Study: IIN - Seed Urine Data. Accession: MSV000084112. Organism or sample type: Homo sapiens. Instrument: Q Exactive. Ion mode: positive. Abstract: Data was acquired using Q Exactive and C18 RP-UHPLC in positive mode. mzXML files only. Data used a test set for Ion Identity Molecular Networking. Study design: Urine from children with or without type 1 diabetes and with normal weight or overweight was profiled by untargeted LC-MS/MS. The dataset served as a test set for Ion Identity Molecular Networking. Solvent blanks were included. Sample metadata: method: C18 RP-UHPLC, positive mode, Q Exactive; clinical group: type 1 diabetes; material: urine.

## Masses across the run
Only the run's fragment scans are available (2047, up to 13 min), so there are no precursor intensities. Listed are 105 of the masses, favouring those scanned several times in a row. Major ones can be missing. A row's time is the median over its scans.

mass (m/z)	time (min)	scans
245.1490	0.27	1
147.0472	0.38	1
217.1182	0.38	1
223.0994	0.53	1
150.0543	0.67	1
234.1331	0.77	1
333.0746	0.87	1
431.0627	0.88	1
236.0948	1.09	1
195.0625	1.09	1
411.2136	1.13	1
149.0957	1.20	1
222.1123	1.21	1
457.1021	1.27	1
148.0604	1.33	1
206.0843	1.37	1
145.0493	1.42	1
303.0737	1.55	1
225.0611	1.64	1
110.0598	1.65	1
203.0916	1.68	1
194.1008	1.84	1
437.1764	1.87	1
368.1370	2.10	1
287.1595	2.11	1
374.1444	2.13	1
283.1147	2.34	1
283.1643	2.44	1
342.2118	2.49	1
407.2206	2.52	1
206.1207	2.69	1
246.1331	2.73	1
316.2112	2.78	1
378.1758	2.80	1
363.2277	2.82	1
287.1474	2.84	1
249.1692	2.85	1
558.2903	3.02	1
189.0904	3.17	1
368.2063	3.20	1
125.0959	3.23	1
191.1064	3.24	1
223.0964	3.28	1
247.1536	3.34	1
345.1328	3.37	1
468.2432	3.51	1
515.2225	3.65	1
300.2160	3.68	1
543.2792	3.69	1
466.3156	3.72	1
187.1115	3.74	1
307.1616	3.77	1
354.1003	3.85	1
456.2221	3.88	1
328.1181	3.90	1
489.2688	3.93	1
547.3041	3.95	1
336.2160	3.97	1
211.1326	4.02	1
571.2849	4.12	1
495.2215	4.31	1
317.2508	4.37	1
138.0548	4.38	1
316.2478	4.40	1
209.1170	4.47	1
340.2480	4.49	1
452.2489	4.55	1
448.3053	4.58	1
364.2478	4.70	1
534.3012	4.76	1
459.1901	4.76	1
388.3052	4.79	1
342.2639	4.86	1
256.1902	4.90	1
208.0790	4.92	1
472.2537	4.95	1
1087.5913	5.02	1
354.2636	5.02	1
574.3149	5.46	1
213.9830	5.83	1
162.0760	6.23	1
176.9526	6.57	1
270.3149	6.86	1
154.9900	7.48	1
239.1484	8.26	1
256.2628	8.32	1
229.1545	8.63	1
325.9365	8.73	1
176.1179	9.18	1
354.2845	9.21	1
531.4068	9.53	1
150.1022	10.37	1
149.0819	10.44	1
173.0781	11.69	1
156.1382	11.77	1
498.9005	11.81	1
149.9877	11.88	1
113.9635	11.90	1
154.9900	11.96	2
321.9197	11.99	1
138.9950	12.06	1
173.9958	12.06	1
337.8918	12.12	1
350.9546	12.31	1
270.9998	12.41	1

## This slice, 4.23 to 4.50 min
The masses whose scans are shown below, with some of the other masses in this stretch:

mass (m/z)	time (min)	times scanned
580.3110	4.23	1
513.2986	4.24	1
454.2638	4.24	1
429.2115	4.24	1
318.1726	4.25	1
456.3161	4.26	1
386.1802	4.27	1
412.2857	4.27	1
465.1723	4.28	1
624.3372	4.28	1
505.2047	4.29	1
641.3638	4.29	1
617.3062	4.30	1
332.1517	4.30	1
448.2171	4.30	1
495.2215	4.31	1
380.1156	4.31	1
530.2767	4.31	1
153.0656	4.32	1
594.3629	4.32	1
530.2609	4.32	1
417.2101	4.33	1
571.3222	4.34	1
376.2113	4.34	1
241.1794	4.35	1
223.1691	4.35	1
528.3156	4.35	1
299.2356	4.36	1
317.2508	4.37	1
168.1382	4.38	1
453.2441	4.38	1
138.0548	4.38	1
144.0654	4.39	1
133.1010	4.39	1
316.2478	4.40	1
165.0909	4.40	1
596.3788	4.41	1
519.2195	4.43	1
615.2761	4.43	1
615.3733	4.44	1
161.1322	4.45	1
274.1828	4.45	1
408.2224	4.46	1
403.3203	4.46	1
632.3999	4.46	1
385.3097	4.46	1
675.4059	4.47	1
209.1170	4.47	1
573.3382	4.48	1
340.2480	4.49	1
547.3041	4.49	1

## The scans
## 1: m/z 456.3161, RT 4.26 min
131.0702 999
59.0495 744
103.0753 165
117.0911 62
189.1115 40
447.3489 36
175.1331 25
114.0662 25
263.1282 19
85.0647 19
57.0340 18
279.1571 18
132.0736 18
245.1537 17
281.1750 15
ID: Likely formula C21H42O9 ([M+NH4]+, ion C21H46NO9+). Class: Organooxygen compounds.
Candidates for C21H42O9 [M+NH4]+, with the chance of each:
  CC(O)COC(C)COC(C)COC(C)COC(C)COC(C)COC(C)C(=O)O (in silico): 15%
  CC(O)COC(C)COC(C)COC(C)COC(C)COC(C)COCCC(=O)O: 5%
  other: 80%
Annotated peaks:
  m/z 59.0495 C3H7O+
  m/z 103.0753 C5H11O2+
  m/z 117.0911 C6H13O2+
  m/z 131.0702 C6H11O3+

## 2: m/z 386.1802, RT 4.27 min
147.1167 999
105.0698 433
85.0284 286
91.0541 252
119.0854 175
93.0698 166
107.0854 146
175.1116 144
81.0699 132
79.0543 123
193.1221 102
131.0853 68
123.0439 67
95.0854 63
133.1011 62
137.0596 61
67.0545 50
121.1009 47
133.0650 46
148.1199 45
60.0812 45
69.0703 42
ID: Likely formula C18H24O8 ([M+NH4]+, ion C18H28NO8+). Class: Organooxygen compounds.
Annotated peaks:
  m/z 67.0545 C5H7+
  m/z 69.0703 C5H9+
  m/z 79.0543 C6H7+
  m/z 81.0699 C6H9+
  m/z 85.0284 C4H5O2+
  m/z 91.0541 C7H7+
  m/z 93.0698 C7H9+
  m/z 95.0854 C7H11+
  m/z 105.0698 C8H9+
  m/z 107.0854 C8H11+
  m/z 119.0854 C9H11+
  m/z 121.1009 C9H13+
  m/z 123.0439 C7H7O2+
  m/z 131.0853 C10H11+
  m/z 133.0650 C9H9O+
  m/z 133.1011 C10H13+
  m/z 137.0596 C8H9O2+
  m/z 147.1167 C11H15+
  m/z 175.1116 C12H15O+
  m/z 193.1221 C12H17O2+

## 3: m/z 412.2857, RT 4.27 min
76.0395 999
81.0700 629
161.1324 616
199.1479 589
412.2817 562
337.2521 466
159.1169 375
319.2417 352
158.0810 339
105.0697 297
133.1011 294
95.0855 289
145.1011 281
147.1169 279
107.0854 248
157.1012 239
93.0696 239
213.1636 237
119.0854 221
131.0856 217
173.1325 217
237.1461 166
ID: Level 3: related to the [M+H-2H2O]+ ion of Glycoursodeoxycholic acid, CC(CCC(=O)NCC(=O)O)C1CCC2C3C(O)CC4CC(O)CCC4(C)C3CCC12C, with -H2 (-2.0157 Da). (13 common, 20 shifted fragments) That gives C26H38NO3+. The formula is firmer than the structure.
Annotated peaks:
  m/z 76.0395 C2H6NO2+
  m/z 81.0700 C6H9+
  m/z 93.0696 C7H9+
  m/z 95.0855 C7H11+
  m/z 105.0697 C8H9+
  m/z 107.0854 C8H11+
  m/z 119.0854 C9H11+
  m/z 131.0856 C10H11+
  m/z 133.1011 C10H13+
  m/z 145.1011 C11H13+
  m/z 147.1169 C11H15+
  m/z 157.1012 C12H13+
  m/z 158.0810 C7H12NO3+
  m/z 159.1169 C12H15+
  m/z 161.1324 C12H17+
  m/z 173.1325 C13H17+
  m/z 199.1479 C15H19+
  m/z 213.1636 C16H21+
  m/z 319.2417 C24H31+
  m/z 337.2521 C24H33O+
  m/z 412.2817 C26H38NO3+ (precursor)

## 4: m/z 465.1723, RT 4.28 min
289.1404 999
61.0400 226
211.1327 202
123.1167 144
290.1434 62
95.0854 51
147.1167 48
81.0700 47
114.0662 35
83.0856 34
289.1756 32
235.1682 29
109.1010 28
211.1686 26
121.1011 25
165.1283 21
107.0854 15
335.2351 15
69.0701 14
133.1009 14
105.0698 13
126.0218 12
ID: Likely formula C21H30O10 ([M+Na]+, ion C21H30NaO10+).
Annotated peaks:
  m/z 81.0700 C6H9+
  m/z 95.0854 C7H11+
  m/z 123.1167 C9H15+
  m/z 147.1167 C11H15+
  m/z 211.1327 C12H19O3+
  m/z 289.1404 C15H22NaO4+

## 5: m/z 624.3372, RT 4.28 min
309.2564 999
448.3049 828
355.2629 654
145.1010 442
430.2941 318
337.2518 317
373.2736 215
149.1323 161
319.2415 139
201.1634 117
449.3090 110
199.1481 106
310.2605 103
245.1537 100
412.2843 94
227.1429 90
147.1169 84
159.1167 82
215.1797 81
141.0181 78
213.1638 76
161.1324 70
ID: Likely formula C32H49NO11 ([M+H]+, ion C32H50NO11+). Class: Steroids and steroid derivatives.
Annotated peaks:
  m/z 141.0181 C6H5O4+
  m/z 145.1010 C11H13+
  m/z 147.1169 C11H15+
  m/z 149.1323 C11H17+
  m/z 159.1167 C12H15+
  m/z 161.1324 C12H17+
  m/z 199.1481 C15H19+
  m/z 201.1634 C15H21+
  m/z 213.1638 C16H21+
  m/z 215.1797 C16H23+
  m/z 227.1429 C16H19O+
  m/z 245.1537 C16H21O2+
  m/z 309.2564 C23H33+
  m/z 319.2415 C24H31+
  m/z 337.2518 C24H33O+
  m/z 355.2629 C24H35O2+
  m/z 373.2736 C24H37O3+
  m/z 412.2843 C26H38NO3+
  m/z 430.2941 C26H40NO4+
  m/z 448.3049 C26H42NO5+

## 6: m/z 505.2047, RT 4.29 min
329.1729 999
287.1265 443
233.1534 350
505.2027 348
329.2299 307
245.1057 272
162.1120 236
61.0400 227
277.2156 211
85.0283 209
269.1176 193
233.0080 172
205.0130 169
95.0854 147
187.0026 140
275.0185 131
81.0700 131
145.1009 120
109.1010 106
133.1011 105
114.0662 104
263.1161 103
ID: Likely formula C24H34O10 ([M+Na]+, ion C24H34NaO10+). A better scan would help confirm this.
Annotated peaks:
  m/z 81.0700 C6H9+
  m/z 85.0283 C4H5O2+
  m/z 95.0854 C7H11+
  m/z 109.1010 C8H13+
  m/z 133.1011 C10H13+
  m/z 145.1009 C11H13+
  m/z 233.1534 C15H21O2+
  m/z 269.1176 C17H17O3+
  m/z 275.0185 C13H7O7+
  m/z 277.2156 C18H29O2+
  m/z 287.1265 C17H19O4+
  m/z 329.1729 C18H26NaO4+
  m/z 505.2027 C24H34NaO10+ (precursor)

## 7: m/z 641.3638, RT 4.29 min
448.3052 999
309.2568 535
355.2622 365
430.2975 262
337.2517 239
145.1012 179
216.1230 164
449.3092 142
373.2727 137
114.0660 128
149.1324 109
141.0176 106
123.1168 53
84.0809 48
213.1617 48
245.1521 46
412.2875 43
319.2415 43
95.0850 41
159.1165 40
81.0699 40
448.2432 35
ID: Appears at about the same time as scan 5, and together they fit one molecule, C32H49NO11, as [M+H]+ there and [M+NH4]+ here. That would make the ion C32H53N2O11+.
Candidates for C32H49NO11 [M+NH4]+, with the chance of each:
  CC(CCC(=O)NCC(=O)O)C1CCC2C3CCC4CC(OC(=O)C(O)C(O)C(O)C(O)C=O)CCC4(C)C3CC(=O)C12C (in silico): 8%
  CC(CCC(=O)NCC(=O)O)C1CCC2C3CCC4CC(OC5OC(C(=O)O)C(O)C(O)C5O)CCC4(C)C3CC(=O)C12C (in silico): 6%
  other: 86%
Annotated peaks:
  m/z 81.0699 C6H9+
  m/z 84.0809 C5H10N+
  m/z 95.0850 C7H11+
  m/z 123.1168 C9H15+
  m/z 141.0176 C6H5O4+
  m/z 145.1012 C11H13+
  m/z 149.1324 C11H17+
  m/z 159.1165 C12H15+
  m/z 216.1230 C10H18NO4+
  m/z 309.2568 C23H33+
  m/z 319.2415 C24H31+
  m/z 337.2517 C24H33O+
  m/z 355.2622 C24H35O2+
  m/z 373.2727 C24H37O3+
  m/z 430.2975 C29H38N2O+•
  m/z 448.3052 C26H42NO5+

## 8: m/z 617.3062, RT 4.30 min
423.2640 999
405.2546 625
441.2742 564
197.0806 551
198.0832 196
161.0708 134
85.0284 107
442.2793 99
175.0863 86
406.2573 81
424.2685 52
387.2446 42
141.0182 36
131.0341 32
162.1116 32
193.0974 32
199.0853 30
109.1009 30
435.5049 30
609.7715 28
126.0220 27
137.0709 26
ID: Ion formula probably C32H45N2O10+.
Annotated peaks:
  m/z 85.0284 C4H5O2+
  m/z 161.0708 C9H9N2O+
  m/z 175.0863 C10H11N2O+
  m/z 197.0806 C10H13O4+
  m/z 405.2546 C26H33N2O2+
  m/z 423.2640 C26H35N2O3+
  m/z 441.2742 C26H37N2O4+

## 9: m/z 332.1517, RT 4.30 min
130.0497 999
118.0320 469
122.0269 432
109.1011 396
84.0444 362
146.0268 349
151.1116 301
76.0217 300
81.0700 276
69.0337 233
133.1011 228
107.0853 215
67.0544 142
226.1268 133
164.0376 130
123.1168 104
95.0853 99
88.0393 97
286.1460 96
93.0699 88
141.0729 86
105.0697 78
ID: Likely formula C15H25NO5S ([M+H]+, ion C15H26NO5S+).
Annotated peaks:
  m/z 67.0544 C5H7+
  m/z 69.0337 C4H5O+
  m/z 76.0217 C2H6NS+
  m/z 81.0700 C6H9+
  m/z 84.0444 C4H6NO+
  m/z 88.0393 C3H6NO2+
  m/z 93.0699 C7H9+
  m/z 95.0853 C7H11+
  m/z 105.0697 C8H9+
  m/z 107.0853 C8H11+
  m/z 109.1011 C8H13+
  m/z 118.0320 C4H8NOS+
  m/z 122.0269 C3H8NO2S+
  m/z 123.1168 C9H15+
  m/z 130.0497 C5H8NO3+
  m/z 133.1011 C10H13+
  m/z 141.0729 C8H13S+
  m/z 146.0268 C5H8NO2S+
  m/z 151.1116 C10H15O+
  m/z 164.0376 C5H10NO3S+
  m/z 226.1268 C12H20NOS+
  m/z 286.1460 C14H24NO3S+

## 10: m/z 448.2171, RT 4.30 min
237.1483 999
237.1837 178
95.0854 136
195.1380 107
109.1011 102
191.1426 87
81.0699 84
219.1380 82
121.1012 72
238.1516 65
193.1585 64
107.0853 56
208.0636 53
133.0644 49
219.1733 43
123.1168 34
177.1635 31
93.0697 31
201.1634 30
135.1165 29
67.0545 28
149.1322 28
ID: Likely formula C20H30O10 ([M+NH4]+, ion C20H34NO10+).
Annotated peaks:
  m/z 81.0699 C6H9+
  m/z 95.0854 C7H11+
  m/z 107.0853 C8H11+
  m/z 109.1011 C8H13+
  m/z 121.1012 C9H13+
  m/z 133.0644 C9H9O+
  m/z 191.1426 C13H19O+
  m/z 193.1585 C13H21O+
  m/z 195.1380 C12H19O2+
  m/z 219.1380 C14H19O2+
  m/z 219.1733 C15H23O+
  m/z 237.1483 C14H21O3+
  m/z 237.1837 C15H25O2+

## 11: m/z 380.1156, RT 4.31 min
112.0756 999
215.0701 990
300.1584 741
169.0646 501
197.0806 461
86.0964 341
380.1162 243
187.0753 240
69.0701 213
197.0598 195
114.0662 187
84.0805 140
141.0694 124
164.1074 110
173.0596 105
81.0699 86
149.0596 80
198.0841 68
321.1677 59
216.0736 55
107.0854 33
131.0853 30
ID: Likely formula C18H21NO6S ([M+H]+, ion C18H22NO6S+).
Candidates for C18H21NO6S [M+H]+, with the chance of each:
  O=C(C=CC=CC=Cc1ccc(OS(=O)(=O)O)c(O)c1)N1CCCCC1 (in silico): 5%
  O=C(C=CC=CC=Cc1ccc(O)c(OS(=O)(=O)O)c1)N1CCCCC1 (in silico): 5%
  other: 90%
Annotated peaks:
  m/z 69.0701 C5H9+
  m/z 81.0699 C6H9+
  m/z 84.0805 C5H10N+
  m/z 86.0964 C5H12N+
  m/z 112.0756 C6H10NO+
  m/z 141.0694 C11H9+
  m/z 149.0596 C9H9O2+
  m/z 164.1074 C10H14NO+
  m/z 169.0646 C12H9O+
  m/z 173.0596 C11H9O2+
  m/z 187.0753 C12H11O2+
  m/z 197.0598 C13H9O2+
  m/z 197.0806 C10H13O4+
  m/z 215.0701 C13H11O3+
  m/z 300.1584 C18H22NO3+
  m/z 380.1162 C18H22NO6S+ (precursor)

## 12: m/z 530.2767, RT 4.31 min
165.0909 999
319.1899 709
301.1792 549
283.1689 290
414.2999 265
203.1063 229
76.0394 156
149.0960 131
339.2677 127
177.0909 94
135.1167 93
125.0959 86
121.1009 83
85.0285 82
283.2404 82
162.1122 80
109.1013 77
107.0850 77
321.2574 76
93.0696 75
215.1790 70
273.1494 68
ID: Likely formula C26H43NO8S ([M+H]+, ion C26H44NO8S+). Class: Steroids and steroid derivatives.
Annotated peaks:
  m/z 76.0394 C2H6NO2+
  m/z 85.0285 C4H5O2+
  m/z 93.0696 C7H9+
  m/z 107.0850 C8H11+
  m/z 109.1013 C8H13+
  m/z 121.1009 C9H13+
  m/z 125.0959 C8H13O+
  m/z 135.1167 C10H15+
  m/z 149.0960 C10H13O+
  m/z 162.1122 C7H16NO3+
  m/z 165.0909 C10H13O2+
  m/z 177.0909 C11H13O2+
  m/z 203.1063 C13H15O2+
  m/z 215.1790 C16H23+
  m/z 273.1494 C17H21O3+
  m/z 283.1689 C19H23O2+
  m/z 301.1792 C19H25O3+
  m/z 319.1899 C19H27O4+
  m/z 321.2574 C24H33+
  m/z 339.2677 C24H35O+

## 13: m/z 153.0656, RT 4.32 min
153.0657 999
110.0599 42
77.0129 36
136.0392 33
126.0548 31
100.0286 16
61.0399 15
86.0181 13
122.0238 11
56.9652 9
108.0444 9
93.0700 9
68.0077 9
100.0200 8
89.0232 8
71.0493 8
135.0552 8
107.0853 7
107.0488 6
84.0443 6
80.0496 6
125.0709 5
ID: Ion formula C7H9N2O2+; adduct and structure open.
Annotated peaks:
  m/z 71.0493 C4H7O+
  m/z 77.0129 C4HN2+
  m/z 80.0496 C5H6N+
  m/z 84.0443 C4H6NO+
  m/z 108.0444 C6H6NO+
  m/z 110.0599 C6H8NO+
  m/z 122.0238 C6H4NO2+
  m/z 125.0709 C6H9N2O+
  m/z 126.0548 C6H8NO2+
  m/z 135.0552 C7H7N2O+
  m/z 136.0392 C7H6NO2+
  m/z 153.0657 C7H9N2O2+ (precursor)

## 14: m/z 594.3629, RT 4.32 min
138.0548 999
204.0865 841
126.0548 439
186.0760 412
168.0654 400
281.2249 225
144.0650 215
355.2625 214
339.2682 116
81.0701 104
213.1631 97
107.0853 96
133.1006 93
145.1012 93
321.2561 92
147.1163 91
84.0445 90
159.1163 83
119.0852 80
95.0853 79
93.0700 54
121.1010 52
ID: [M+H]+ of C32H51NO9; a weak lead is CC(=O)NC1C(OC2C=C3CC(O)CCC3(C)C3CCC4(C)C(C(C)CCC(=O)O)CCC4C23)OC(CO)C(O)C1O or something close to it. Class: Steroids and steroid derivatives.
Candidates, with the chance of each:
  CC(=O)NC1C(OC2C=C3CC(O)CCC3(C)C3CCC4(C)C(C(C)CCC(=O)O)CCC4C23)OC(CO)C(O)C1O as [M+H]+: 34%
  CC(=O)NC1C(OC2CCC3(C)C(C2)C(O)C(O)C2C4CCC(C(C)CCC(=O)O)C4(C)CCC23)OC(CO)C(O)C1O as [M+H-H2O]+: 8%
  other: 58%
Annotated peaks:
  m/z 81.0701 C6H9+
  m/z 84.0445 C4H6NO+
  m/z 93.0700 C7H9+
  m/z 95.0853 C7H11+
  m/z 107.0853 C8H11+
  m/z 119.0852 C9H11+
  m/z 121.1010 C9H13+
  m/z 126.0548 C6H8NO2+
  m/z 133.1006 C10H13+
  m/z 138.0548 C7H8NO2+
  m/z 144.0650 C6H10NO3+
  m/z 145.1012 C11H13+
  m/z 147.1163 C11H15+
  m/z 159.1163 C12H15+
  m/z 168.0654 C8H10NO3+
  m/z 186.0760 C8H12NO4+
  m/z 204.0865 C8H14NO5+
  m/z 213.1631 C16H21+
  m/z 281.2249 C21H29+
  m/z 321.2561 C24H33+
  m/z 339.2682 C24H35O+
  m/z 355.2625 C24H35O2+

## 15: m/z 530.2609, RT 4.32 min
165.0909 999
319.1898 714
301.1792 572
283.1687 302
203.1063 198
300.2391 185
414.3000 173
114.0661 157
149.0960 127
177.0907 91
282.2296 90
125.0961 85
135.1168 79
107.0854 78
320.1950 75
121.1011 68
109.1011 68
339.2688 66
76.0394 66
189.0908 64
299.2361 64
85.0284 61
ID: Likely formula C25H36O11 ([M+NH4]+, ion C25H40NO11+).
Annotated peaks:
  m/z 85.0284 C4H5O2+
  m/z 107.0854 C8H11+
  m/z 109.1011 C8H13+
  m/z 121.1011 C9H13+
  m/z 125.0961 C8H13O+
  m/z 135.1168 C10H15+
  m/z 149.0960 C10H13O+
  m/z 165.0909 C10H13O2+
  m/z 177.0907 C11H13O2+
  m/z 189.0908 C12H13O2+
  m/z 203.1063 C13H15O2+
  m/z 283.1687 C19H23O2+
  m/z 299.2361 C21H31O+
  m/z 301.1792 C19H25O3+
  m/z 319.1898 C19H27O4+

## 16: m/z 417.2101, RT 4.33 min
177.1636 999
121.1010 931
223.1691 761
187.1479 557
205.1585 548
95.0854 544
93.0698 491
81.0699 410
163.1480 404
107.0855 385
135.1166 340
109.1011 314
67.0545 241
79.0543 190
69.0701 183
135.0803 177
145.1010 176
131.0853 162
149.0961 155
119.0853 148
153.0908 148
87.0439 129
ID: Ion formula probably C20H33O9+.
Annotated peaks:
  m/z 67.0545 C5H7+
  m/z 69.0701 C5H9+
  m/z 79.0543 C6H7+
  m/z 81.0699 C6H9+
  m/z 87.0439 C4H7O2+
  m/z 93.0698 C7H9+
  m/z 95.0854 C7H11+
  m/z 107.0855 C8H11+
  m/z 109.1011 C8H13+
  m/z 119.0853 C9H11+
  m/z 121.1010 C9H13+
  m/z 131.0853 C10H11+
  m/z 135.0803 C9H11O+
  m/z 135.1166 C10H15+
  m/z 145.1010 C11H13+
  m/z 149.0961 C10H13O+
  m/z 153.0908 C9H13O2+
  m/z 163.1480 C12H19+
  m/z 177.1636 C13H21+
  m/z 187.1479 C14H19+
  m/z 205.1585 C14H21O+
  m/z 223.1691 C14H23O2+

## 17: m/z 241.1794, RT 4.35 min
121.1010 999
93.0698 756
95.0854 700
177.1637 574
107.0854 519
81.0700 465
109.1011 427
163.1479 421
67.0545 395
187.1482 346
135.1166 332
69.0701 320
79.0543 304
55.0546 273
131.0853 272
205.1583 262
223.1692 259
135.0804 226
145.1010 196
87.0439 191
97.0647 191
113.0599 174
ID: Ion formula C14H25O3+; adduct and structure open.
Annotated peaks:
  m/z 55.0546 C4H7+
  m/z 67.0545 C5H7+
  m/z 69.0701 C5H9+
  m/z 79.0543 C6H7+
  m/z 81.0700 C6H9+
  m/z 87.0439 C4H7O2+
  m/z 93.0698 C7H9+
  m/z 95.0854 C7H11+
  m/z 97.0647 C6H9O+
  m/z 107.0854 C8H11+
  m/z 109.1011 C8H13+
  m/z 113.0599 C6H9O2+
  m/z 121.1010 C9H13+
  m/z 131.0853 C10H11+
  m/z 135.1166 C10H15+
  m/z 145.1010 C11H13+
  m/z 163.1479 C12H19+
  m/z 177.1637 C13H21+
  m/z 187.1482 C14H19+
  m/z 205.1583 C14H21O+
  m/z 223.1692 C14H23O2+

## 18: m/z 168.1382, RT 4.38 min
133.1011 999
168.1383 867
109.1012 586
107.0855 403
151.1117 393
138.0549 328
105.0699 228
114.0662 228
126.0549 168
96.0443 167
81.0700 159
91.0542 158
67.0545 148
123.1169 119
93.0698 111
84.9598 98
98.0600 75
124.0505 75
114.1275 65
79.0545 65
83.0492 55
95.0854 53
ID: Ion formula C10H18NO+; adduct and structure open.
Annotated peaks:
  m/z 67.0545 C5H7+
  m/z 79.0545 C6H7+
  m/z 81.0700 C6H9+
  m/z 83.0492 C5H7O+
  m/z 91.0542 C7H7+
  m/z 93.0698 C7H9+
  m/z 95.0854 C7H11+
  m/z 96.0443 C5H6NO+
  m/z 98.0600 C5H8NO+
  m/z 105.0699 C8H9+
  m/z 107.0855 C8H11+
  m/z 109.1012 C8H13+
  m/z 114.1275 C7H16N+
  m/z 123.1169 C9H15+
  m/z 133.1011 C10H13+
  m/z 151.1117 C10H15O+
  m/z 168.1383 C10H18NO+ (precursor)

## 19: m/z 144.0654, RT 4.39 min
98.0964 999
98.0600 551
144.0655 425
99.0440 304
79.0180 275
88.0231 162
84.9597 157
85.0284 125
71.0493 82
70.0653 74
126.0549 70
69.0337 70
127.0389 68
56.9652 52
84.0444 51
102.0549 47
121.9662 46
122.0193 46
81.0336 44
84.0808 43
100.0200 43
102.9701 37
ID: Ion formula C6H10NO3+; adduct and structure open.

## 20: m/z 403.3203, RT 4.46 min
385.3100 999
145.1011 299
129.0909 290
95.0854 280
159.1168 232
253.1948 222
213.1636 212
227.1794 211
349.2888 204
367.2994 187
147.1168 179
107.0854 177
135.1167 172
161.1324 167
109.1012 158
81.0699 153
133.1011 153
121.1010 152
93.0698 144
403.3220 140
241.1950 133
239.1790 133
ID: Ion formula C26H43O3+; adduct and structure open. Class: Steroids and steroid derivatives.
Annotated peaks:
  m/z 81.0699 C6H9+
  m/z 93.0698 C7H9+
  m/z 95.0854 C7H11+
  m/z 107.0854 C8H11+
  m/z 109.1012 C8H13+
  m/z 121.1010 C9H13+
  m/z 129.0909 C7H13O2+
  m/z 133.1011 C10H13+
  m/z 135.1167 C10H15+
  m/z 145.1011 C11H13+
  m/z 147.1168 C11H15+
  m/z 159.1168 C12H15+
  m/z 161.1324 C12H17+
  m/z 213.1636 C16H21+
  m/z 227.1794 C17H23+
  m/z 241.1950 C18H25+
  m/z 349.2888 C26H37+
  m/z 367.2994 C26H39O+
  m/z 385.3100 C26H41O2+
  m/z 403.3220 C26H43O3+ (precursor)

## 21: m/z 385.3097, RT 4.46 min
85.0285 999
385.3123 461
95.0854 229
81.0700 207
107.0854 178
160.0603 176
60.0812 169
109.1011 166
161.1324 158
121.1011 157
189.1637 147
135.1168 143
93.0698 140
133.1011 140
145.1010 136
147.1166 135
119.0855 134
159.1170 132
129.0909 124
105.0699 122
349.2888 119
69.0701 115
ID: Ion formula C26H41O2+; adduct and structure open.
Annotated peaks:
  m/z 69.0701 C5H9+
  m/z 81.0700 C6H9+
  m/z 85.0285 C4H5O2+
  m/z 93.0698 C7H9+
  m/z 95.0854 C7H11+
  m/z 105.0699 C8H9+
  m/z 107.0854 C8H11+
  m/z 109.1011 C8H13+
  m/z 119.0855 C9H11+
  m/z 121.1011 C9H13+
  m/z 129.0909 C7H13O2+
  m/z 133.1011 C10H13+
  m/z 135.1168 C10H15+
  m/z 145.1010 C11H13+
  m/z 147.1166 C11H15+
  m/z 159.1170 C12H15+
  m/z 161.1324 C12H17+
  m/z 189.1637 C14H21+
  m/z 349.2888 C26H37+
  m/z 385.3123 C26H41O2+ (precursor)

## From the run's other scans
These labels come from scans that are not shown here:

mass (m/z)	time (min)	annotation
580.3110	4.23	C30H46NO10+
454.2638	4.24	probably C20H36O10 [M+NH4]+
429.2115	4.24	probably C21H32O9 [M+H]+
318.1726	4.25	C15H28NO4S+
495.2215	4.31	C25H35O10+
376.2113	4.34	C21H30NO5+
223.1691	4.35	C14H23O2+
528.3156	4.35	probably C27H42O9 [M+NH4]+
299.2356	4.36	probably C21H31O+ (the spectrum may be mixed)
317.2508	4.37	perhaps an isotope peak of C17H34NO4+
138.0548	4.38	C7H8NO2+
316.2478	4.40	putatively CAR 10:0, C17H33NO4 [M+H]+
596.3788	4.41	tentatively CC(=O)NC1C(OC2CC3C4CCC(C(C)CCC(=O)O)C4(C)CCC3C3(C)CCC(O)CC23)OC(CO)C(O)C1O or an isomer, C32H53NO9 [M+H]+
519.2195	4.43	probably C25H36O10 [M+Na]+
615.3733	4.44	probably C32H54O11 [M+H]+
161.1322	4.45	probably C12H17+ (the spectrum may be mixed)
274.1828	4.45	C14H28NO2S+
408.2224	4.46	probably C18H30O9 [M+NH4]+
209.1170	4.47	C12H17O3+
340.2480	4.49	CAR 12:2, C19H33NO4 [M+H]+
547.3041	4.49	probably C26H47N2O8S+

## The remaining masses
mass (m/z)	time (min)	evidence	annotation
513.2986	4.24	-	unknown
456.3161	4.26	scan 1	probably C21H42O9 [M+NH4]+
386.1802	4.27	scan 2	probably C18H24O8 [M+NH4]+
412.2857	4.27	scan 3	C26H38NO3+
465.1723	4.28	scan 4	probably C21H30O10 [M+Na]+
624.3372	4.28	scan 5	probably C32H49NO11 [M+H]+
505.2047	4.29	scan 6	probably C24H34O10 [M+Na]+
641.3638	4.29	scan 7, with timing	probably [M+NH4]+ of the molecule that gives 624.3372 (C32H49NO11)
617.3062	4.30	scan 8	tentatively C32H45N2O10+
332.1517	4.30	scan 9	probably C15H25NO5S [M+H]+
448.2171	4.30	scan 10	probably C20H30O10 [M+NH4]+
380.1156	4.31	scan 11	probably C18H21NO6S [M+H]+
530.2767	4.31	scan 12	probably C26H43NO8S [M+H]+
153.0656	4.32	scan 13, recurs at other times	C7H9N2O2+ (perhaps background, or a peak's tail)
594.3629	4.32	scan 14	tentatively CC(=O)NC1C(OC2C=C3CC(O)CCC3(C)C3CCC4(C)C(C(C)CCC(=O)O)CCC4C23)OC(CO)C(O)C1O or an isomer, C32H51NO9 [M+H]+
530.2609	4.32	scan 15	probably C25H36O11 [M+NH4]+
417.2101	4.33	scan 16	tentatively C20H33O9+
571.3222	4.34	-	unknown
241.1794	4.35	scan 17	C14H25O3+
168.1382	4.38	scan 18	C10H18NO+
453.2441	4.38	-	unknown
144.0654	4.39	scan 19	probably C6H10NO3+
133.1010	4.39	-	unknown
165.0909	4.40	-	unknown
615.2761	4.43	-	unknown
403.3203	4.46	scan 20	C26H43O3+
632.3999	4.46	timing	probably [M+NH4]+ of the molecule that gives 615.3733 (C32H54O11)
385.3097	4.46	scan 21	C26H41O2+
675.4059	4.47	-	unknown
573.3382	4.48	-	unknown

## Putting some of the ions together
- At 4.28 min, 2 masses probably come from one molecule, C32H49NO11: 624.3372 [M+H]+ and 641.3638 [M+NH4]+.
- At 4.44 min, 2 masses probably come from one molecule, C32H54O11: 615.3733 [M+H]+ and 632.3999 [M+NH4]+.